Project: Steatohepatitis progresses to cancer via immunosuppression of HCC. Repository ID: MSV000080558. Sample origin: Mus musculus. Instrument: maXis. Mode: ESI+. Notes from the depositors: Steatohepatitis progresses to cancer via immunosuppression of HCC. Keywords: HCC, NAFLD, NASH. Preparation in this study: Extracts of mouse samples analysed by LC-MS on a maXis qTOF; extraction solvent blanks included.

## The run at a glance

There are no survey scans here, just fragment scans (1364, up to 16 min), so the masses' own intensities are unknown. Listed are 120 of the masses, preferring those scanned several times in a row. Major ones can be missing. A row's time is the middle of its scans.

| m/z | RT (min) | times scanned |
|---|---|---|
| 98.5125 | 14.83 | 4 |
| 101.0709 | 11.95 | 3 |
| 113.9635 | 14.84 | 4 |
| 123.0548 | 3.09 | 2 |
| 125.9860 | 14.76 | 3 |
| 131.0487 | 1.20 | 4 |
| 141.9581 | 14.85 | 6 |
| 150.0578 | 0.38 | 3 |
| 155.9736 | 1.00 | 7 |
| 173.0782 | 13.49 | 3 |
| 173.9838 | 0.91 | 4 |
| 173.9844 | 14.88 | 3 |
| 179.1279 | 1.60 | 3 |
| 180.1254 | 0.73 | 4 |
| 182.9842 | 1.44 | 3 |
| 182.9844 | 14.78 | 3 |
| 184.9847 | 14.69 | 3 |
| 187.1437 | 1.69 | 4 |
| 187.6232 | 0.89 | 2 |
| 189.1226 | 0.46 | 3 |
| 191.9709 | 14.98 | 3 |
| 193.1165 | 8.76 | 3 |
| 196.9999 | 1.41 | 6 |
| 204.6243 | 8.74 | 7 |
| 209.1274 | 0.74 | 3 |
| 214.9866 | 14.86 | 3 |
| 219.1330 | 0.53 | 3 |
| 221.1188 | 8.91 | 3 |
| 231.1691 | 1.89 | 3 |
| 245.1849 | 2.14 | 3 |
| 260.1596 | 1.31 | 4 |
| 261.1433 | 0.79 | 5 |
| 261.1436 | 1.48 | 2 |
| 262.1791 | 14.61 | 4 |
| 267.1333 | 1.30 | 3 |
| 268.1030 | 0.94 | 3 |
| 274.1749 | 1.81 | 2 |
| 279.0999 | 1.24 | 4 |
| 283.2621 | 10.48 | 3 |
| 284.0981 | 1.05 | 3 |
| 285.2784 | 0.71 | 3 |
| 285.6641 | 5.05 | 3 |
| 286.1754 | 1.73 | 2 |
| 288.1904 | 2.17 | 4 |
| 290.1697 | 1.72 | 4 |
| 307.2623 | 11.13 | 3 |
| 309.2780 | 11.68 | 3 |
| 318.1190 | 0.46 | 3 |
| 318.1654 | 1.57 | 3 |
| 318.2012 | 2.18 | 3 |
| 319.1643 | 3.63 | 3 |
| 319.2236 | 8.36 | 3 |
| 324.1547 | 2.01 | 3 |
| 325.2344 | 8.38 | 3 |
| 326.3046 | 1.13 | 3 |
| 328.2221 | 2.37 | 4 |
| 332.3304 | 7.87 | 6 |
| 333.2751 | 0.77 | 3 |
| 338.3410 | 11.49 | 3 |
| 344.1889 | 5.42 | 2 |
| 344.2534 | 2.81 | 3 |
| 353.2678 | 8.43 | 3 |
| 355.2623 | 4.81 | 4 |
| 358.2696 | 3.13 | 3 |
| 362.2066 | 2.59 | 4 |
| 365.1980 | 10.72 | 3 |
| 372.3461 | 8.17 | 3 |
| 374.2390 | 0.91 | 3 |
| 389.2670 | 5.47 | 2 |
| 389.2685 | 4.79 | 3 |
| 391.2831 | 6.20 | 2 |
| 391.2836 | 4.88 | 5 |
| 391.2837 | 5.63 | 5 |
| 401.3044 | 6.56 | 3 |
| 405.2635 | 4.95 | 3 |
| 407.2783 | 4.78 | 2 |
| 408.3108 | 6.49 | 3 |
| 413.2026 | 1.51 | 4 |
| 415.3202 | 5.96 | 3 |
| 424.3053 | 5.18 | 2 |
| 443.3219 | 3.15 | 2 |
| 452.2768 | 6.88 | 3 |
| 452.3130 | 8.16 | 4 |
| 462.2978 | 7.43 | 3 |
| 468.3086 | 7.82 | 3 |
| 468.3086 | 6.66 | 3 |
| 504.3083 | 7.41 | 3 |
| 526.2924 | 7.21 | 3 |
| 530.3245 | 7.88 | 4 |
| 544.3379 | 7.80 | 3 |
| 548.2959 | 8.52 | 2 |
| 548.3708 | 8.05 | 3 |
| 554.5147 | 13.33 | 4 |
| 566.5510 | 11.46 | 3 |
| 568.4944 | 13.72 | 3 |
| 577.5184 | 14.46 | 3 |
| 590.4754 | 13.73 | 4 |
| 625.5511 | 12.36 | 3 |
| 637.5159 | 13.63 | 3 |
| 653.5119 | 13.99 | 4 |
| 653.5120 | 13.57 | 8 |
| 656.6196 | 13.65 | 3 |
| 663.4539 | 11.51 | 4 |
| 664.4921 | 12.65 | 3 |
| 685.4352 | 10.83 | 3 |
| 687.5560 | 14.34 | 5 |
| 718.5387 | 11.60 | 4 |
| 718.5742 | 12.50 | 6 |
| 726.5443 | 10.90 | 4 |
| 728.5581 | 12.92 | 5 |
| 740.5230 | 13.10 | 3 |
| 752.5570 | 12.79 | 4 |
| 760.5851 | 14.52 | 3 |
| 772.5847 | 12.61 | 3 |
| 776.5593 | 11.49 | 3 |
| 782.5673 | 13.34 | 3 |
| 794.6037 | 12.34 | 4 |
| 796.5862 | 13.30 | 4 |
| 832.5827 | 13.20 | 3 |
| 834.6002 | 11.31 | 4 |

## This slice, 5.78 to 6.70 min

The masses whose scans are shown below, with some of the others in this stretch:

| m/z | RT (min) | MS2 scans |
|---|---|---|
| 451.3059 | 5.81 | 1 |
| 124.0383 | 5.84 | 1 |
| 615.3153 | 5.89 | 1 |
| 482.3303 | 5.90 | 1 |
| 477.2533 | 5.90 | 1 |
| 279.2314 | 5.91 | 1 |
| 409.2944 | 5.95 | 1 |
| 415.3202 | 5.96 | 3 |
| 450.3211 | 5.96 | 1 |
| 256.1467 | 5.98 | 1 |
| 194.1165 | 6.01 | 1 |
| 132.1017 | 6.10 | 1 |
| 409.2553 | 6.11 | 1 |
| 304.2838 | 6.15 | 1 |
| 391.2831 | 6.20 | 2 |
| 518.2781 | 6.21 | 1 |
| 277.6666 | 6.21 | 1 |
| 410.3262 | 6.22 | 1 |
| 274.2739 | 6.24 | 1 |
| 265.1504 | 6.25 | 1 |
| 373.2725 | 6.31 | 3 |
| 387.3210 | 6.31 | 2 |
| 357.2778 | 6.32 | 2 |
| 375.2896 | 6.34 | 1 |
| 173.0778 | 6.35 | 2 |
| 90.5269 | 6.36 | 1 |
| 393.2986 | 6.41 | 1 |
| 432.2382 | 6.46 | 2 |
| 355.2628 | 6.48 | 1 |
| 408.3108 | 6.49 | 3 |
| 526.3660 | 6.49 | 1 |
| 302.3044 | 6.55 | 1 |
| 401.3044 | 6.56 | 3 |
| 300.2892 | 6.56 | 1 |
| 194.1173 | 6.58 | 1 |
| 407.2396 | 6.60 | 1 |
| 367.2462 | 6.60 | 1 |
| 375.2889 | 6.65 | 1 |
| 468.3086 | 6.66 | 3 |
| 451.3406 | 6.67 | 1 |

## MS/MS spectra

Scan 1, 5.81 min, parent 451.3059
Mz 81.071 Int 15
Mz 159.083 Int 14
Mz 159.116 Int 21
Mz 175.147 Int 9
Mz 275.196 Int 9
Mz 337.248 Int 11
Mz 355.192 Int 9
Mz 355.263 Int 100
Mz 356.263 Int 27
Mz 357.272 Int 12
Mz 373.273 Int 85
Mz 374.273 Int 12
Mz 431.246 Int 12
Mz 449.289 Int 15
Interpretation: Composition C26H43O6+; not identified further. Confidence 0.97. Likely class: Steroids and steroid derivatives.
Peak assignments: 159.116 = C12H15+; 175.147 = C13H19+; 355.263 = C24H35O2+; 373.273 = C24H37O3+ loss of C2H6O3

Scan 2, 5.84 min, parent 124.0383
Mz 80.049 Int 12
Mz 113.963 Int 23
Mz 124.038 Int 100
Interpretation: Composition C6H6NO2+; not identified further.

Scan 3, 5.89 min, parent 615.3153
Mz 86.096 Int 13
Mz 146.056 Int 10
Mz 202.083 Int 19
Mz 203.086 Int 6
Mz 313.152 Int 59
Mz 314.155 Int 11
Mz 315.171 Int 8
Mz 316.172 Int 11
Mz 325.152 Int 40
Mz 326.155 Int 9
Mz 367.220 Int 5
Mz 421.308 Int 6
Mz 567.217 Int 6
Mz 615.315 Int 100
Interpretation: Ion formula probably C33H44N4NaO6+. Confidence 0.84. Likely class: Tetrapyrroles and derivatives.
Structure candidates for C33H44N4O6 [M+Na]+, most likely first: Urobilinogen, CCC1=C(C)C(Cc2[nH]c(Cc3[nH]c(CC4NC(=O)C(C)=C4CC)c(C)c3CCC(=O)O)c(CCC(=O)O)c2C)NC1=O, p=0.46; CCC=C(C)C(=CC1NC(Cc2[nH]c(C=C3NC(=O)C(C)=C3CC)c(C)c2CCC(=O)O)=C(CCC(=O)O)C1C)NC=O, p=0.04; CCC1=C(C)C(Cc2[nH]c(Cc3[nH]c(CC4NC(=O)C(CC)=C4C)c(C)c3CCC(=O)O)c(CCC(=O)O)c2C)NC1=O, p=0.04; none of these, p=0.46
Peak assignments: 86.096 = C5H12N+; 615.315 = precursor

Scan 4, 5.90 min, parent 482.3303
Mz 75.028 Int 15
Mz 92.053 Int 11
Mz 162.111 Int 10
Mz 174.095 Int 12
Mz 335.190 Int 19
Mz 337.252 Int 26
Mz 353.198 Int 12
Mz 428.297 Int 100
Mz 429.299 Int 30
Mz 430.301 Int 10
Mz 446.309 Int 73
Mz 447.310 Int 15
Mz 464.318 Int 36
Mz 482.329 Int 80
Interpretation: Tentatively CSCCNC(=O)CCC(C)C1CCC2C3C(O)CC4CC(O)CCC4(C)C3CC(O)C12C or a related isomer (C27H47NO4S, [M+H]+). Confidence 0.52. Likely class: Steroids and steroid derivatives.
Structure candidates for C27H47NO4S [M+H]+, most likely first: CSCCNC(=O)CCC(C)C1CCC2C3C(O)CC4CC(O)CCC4(C)C3CC(O)C12C, p=0.41; CSCCNC(=O)CCC(C)C1CCC2C3C(O)C(O)C4CC(O)CCC4(C)C3CCC12C, p=0.12; none of these, p=0.47
Peak assignments: 92.053 = C3H10NS+; 174.095 = C8H16NOS+; 335.190 = C19H29NO2S+•; 337.252 = C24H33O+; 353.198 = C19H31NO3S+•; 428.297 = C27H42NOS+ loss of 3 H2O; 446.309 = C27H44NO2S+ loss of 2 H2O; 464.318 = C27H46NO3S+ loss of H2O; 482.329 = precursor

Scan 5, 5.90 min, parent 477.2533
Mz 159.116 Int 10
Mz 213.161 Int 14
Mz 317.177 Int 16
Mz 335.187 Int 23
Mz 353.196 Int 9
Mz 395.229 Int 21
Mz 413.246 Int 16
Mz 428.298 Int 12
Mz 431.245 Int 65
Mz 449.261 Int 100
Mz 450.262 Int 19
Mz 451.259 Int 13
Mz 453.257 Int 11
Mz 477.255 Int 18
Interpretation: Mass differences fit CH2O2 to 431.245. Fragments with one fitting formula: 159.116 C12H15+. Formula: undetermined. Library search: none.

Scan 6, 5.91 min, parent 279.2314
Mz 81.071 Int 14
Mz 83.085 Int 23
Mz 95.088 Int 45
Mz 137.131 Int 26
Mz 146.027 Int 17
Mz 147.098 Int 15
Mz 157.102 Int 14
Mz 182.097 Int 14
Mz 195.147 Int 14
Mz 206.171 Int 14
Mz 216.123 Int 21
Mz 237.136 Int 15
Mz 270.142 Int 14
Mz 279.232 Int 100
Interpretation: Ion formula probably C18H31O2+. Much of the strong signal is not assigned to this ion.

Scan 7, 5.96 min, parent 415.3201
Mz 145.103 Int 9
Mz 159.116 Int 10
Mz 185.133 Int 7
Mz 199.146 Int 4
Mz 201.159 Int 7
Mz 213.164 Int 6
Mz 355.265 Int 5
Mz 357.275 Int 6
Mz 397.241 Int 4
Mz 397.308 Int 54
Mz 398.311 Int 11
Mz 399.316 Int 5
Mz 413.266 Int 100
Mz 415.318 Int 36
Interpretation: Composition C27H43O3+; not identified further.

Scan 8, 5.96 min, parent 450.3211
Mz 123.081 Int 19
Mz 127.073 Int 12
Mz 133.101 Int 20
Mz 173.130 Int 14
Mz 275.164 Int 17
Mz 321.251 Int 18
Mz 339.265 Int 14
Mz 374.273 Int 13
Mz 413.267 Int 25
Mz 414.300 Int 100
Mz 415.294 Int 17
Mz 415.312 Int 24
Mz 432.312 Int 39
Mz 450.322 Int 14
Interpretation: Likely glycodeoxycholic acid, CC(CCC(=O)NCC(=O)O)C1CCC2C3CCC4CC(O)CCC4(C)C3CC(O)C12C or a close isomer (C26H43NO5, [M+H]+).

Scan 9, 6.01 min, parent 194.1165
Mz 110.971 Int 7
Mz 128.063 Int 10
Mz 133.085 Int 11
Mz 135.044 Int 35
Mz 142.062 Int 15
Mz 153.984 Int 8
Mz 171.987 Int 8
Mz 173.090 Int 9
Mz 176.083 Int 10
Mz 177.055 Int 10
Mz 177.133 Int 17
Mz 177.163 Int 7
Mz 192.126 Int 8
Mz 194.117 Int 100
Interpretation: Ion formula probably C11H16NO2+. This scan alone may not settle the call.

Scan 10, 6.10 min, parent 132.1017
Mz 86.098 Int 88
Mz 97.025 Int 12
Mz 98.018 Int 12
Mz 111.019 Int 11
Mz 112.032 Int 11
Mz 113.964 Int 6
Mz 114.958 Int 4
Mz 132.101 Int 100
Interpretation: Composition C6H14NO2+; not identified further. This scan alone may not settle the call.

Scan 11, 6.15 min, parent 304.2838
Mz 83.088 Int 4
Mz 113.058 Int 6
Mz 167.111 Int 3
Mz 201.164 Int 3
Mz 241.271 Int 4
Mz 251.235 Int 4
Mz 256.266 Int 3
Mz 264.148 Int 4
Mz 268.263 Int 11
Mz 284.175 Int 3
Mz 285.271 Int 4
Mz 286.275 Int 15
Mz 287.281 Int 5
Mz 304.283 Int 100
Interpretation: Ion formula probably C17H38NO3+.

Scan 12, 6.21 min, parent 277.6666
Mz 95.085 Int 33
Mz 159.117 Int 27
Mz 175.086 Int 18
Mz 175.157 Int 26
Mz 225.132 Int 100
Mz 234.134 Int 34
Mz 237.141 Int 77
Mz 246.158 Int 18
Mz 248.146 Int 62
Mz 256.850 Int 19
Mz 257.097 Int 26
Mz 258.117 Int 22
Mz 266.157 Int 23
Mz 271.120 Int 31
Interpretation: Formula: undetermined. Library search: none.

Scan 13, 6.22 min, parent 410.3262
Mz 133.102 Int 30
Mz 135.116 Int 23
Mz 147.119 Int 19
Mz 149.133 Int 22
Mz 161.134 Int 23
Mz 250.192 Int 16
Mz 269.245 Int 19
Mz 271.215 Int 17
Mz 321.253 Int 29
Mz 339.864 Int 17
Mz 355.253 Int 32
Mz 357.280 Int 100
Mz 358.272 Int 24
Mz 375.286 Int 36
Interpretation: Composition C24H44NO4+; not identified further.

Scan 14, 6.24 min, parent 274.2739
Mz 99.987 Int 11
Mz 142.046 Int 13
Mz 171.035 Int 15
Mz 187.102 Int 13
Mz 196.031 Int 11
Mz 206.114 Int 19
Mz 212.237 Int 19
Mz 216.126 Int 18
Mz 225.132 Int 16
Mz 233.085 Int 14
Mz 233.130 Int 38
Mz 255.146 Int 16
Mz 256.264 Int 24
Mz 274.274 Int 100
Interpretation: Ion formula probably C16H36NO2+. Much of the strong signal is not assigned to this ion.

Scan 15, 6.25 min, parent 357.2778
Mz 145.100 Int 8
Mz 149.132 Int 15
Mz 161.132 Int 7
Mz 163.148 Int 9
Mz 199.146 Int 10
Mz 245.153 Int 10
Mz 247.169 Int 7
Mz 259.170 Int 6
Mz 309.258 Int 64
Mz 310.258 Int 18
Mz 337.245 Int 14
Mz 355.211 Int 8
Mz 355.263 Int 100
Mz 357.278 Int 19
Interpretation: Composition C24H37O2+; not identified further. This scan alone may not settle the call.

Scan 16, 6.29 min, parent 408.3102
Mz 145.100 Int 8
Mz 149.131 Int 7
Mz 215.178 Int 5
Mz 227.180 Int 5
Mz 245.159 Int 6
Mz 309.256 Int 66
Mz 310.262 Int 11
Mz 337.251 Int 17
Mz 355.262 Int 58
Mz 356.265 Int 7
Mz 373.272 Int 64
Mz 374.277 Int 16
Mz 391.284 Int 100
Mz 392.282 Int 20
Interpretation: Level 3: C24H38O4 | [M+NH4]+ | 12-Ketolithocholic acid or isomer | CC(CCC(=O)O)C1CCC2C3CCC4CC(O)CCC4(C)C3CC(=O)C12C. Belongs to Lipids and lipid-like molecules > Steroids and steroid derivatives.
Peak assignments: 309.256 = C23H33+; 337.251 = C24H33O+; 355.262 = C24H35O2+ loss of 2 H2O + NH3; 373.272 = C24H37O3+ loss of H2O + NH3; 391.284 = C24H39O4+ loss of NH3

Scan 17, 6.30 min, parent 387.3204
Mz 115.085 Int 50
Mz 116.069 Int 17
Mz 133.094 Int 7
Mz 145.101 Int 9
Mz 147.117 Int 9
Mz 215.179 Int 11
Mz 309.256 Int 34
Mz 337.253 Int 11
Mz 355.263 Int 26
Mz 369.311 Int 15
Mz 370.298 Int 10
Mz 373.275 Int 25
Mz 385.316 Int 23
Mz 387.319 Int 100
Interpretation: Composition C21H43N2O4+; not identified further. This scan alone may not settle the call.

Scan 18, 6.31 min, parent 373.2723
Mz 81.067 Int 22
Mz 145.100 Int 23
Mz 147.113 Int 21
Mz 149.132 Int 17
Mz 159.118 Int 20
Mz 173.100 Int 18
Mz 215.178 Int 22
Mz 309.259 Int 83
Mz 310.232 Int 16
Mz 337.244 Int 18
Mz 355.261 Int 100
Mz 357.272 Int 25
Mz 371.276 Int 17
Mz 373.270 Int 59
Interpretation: Composition C24H37O3+; not identified further.

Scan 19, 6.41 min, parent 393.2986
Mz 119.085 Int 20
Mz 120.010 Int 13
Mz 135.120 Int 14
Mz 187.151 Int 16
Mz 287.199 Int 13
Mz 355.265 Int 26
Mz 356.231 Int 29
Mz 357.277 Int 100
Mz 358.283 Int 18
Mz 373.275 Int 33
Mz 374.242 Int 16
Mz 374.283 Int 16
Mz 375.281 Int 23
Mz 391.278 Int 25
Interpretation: Composition C24H41O4+; not identified further.

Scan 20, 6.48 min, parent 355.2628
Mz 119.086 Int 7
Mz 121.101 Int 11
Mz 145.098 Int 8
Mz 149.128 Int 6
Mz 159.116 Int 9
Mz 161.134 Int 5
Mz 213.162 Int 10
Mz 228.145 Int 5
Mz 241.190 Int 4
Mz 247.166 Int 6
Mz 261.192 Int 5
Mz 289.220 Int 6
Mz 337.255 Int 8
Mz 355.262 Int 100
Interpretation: Composition C24H35O2+; not identified further.

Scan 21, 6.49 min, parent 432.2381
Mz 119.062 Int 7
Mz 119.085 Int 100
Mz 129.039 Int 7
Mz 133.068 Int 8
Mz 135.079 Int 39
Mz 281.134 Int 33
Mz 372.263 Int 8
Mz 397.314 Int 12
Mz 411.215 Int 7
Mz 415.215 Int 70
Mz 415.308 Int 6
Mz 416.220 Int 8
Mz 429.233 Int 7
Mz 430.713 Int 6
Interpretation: Ion formula probably C25H30N5O2+. Confidence 0.53.
Peak assignments: 119.085 = C9H11+; 135.079 = C9H11O+; 415.215 = C25H27N4O2+ loss of NH3

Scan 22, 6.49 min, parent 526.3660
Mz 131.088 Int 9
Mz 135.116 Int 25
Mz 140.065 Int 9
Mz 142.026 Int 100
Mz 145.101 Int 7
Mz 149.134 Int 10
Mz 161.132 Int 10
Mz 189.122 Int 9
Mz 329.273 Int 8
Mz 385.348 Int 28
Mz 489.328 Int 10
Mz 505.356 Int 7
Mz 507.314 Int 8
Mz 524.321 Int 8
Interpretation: Ion formula probably C29H53NO5P+. Confidence 0.66.
Peak assignments: 135.116 = C10H15+; 145.101 = C11H13+; 161.132 = C12H17+; 385.348 = C27H45O+

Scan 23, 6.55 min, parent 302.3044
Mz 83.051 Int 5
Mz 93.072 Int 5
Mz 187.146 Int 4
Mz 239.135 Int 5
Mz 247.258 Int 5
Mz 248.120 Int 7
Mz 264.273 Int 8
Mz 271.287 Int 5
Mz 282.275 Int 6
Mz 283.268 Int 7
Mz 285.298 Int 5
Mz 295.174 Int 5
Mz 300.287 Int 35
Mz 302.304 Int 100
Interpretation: Ion formula probably C18H40NO2+.

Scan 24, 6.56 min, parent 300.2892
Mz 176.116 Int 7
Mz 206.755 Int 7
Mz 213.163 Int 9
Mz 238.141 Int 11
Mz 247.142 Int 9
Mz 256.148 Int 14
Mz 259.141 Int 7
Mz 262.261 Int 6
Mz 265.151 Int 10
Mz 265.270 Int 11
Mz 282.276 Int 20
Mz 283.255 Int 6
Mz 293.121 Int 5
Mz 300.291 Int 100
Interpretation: Composition C18H38NO2+; not identified further.

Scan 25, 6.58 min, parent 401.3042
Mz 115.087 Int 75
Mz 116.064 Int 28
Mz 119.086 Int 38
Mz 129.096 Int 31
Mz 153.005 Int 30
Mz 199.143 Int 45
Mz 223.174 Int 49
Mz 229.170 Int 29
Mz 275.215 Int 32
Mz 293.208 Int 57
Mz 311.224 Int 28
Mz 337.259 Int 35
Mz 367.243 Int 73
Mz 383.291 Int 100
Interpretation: Composition C26H41O3+; not identified further. Much of the strong signal is not assigned to this ion.

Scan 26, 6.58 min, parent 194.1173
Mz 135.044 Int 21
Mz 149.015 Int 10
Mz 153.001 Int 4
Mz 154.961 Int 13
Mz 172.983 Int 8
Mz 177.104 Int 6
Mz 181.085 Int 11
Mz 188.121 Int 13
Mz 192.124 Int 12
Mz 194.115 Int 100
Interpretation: Ion formula probably C11H16NO2+.

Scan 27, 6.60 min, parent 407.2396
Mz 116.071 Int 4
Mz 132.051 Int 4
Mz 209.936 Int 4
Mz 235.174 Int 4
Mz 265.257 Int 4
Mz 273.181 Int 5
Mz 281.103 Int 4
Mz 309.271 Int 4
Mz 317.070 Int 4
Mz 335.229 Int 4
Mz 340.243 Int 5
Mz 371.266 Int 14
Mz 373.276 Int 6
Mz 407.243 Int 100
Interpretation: Fragments with one fitting formula: 116.071 C5H10NO2+. Formula: undetermined. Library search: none.

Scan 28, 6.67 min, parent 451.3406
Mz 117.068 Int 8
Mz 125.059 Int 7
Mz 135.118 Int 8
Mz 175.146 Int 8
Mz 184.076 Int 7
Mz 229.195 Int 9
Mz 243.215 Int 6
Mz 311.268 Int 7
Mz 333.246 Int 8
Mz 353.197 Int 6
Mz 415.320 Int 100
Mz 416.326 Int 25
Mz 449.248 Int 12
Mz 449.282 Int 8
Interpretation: Composition C27H47O5+; not identified further. Confidence 0.93. Likely class: Steroids and steroid derivatives.
Peak assignments: 125.059 = C7H9O2+; 135.118 = C10H15+; 229.195 = C17H25+; 415.320 = C27H43O3+ loss of 2 H2O

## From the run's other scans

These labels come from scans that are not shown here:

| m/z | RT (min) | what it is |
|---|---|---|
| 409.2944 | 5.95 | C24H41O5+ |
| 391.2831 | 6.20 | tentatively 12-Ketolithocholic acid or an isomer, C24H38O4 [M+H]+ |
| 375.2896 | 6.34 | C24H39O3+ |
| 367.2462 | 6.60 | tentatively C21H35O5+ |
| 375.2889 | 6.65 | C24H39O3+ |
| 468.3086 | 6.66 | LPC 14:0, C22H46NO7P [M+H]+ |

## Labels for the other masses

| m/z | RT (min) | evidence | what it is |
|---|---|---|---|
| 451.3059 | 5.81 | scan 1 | C26H43O6+ |
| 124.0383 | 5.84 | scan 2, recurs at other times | probably C6H6NO2+ (perhaps background, or a peak's tail) |
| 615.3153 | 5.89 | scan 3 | tentatively C33H44N4NaO6+ |
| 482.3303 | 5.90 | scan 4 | tentatively CSCCNC(=O)CCC(C)C1CCC2C3C(O)CC4CC(O)CCC4(C)C3CC(O)C12C or an isomer, C27H47NO4S [M+H]+ |
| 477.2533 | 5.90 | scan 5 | unknown |
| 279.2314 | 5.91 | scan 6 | tentatively C18H31O2+ (the spectrum may be mixed) |
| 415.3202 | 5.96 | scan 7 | probably C27H43O3+ |
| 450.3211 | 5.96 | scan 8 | likely glycodeoxycholic acid or an isomer, C26H43NO5 [M+H]+ |
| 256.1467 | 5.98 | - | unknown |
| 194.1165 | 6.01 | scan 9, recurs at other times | tentatively C11H16NO2+ (perhaps background, or a peak's tail) |
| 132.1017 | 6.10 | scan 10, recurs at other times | probably C6H14NO2+ (perhaps background, or a peak's tail) |
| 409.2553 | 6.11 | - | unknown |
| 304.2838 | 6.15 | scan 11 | tentatively C17H38NO3+ |
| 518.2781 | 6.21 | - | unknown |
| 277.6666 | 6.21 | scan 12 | unknown |
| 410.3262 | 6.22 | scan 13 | probably C24H44NO4+ |
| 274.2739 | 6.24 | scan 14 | tentatively C16H36NO2+ (the spectrum may be mixed) |
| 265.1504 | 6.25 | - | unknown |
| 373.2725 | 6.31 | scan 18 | probably C24H37O3+ |
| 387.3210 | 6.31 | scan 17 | probably C21H43N2O4+ |
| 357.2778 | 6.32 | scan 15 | probably C24H37O2+ |
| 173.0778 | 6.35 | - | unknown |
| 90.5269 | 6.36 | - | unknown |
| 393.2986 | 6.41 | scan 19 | probably C24H41O4+ |
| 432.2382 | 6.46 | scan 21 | tentatively C25H30N5O2+ |
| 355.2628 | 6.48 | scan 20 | probably C24H35O2+ |
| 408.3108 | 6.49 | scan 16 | tentatively 12-Ketolithocholic acid or an isomer, C24H38O4 [M+NH4]+ |
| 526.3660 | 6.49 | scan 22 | tentatively C29H53NO5P+ |
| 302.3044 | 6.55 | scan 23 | tentatively C18H40NO2+ |
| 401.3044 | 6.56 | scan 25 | probably C26H41O3+ (the spectrum may be mixed) |
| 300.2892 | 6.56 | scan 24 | probably C18H38NO2+ |
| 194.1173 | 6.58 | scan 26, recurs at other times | tentatively C11H16NO2+ (perhaps background, or a peak's tail) |
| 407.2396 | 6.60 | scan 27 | unknown |
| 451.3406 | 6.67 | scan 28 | C27H47O5+ |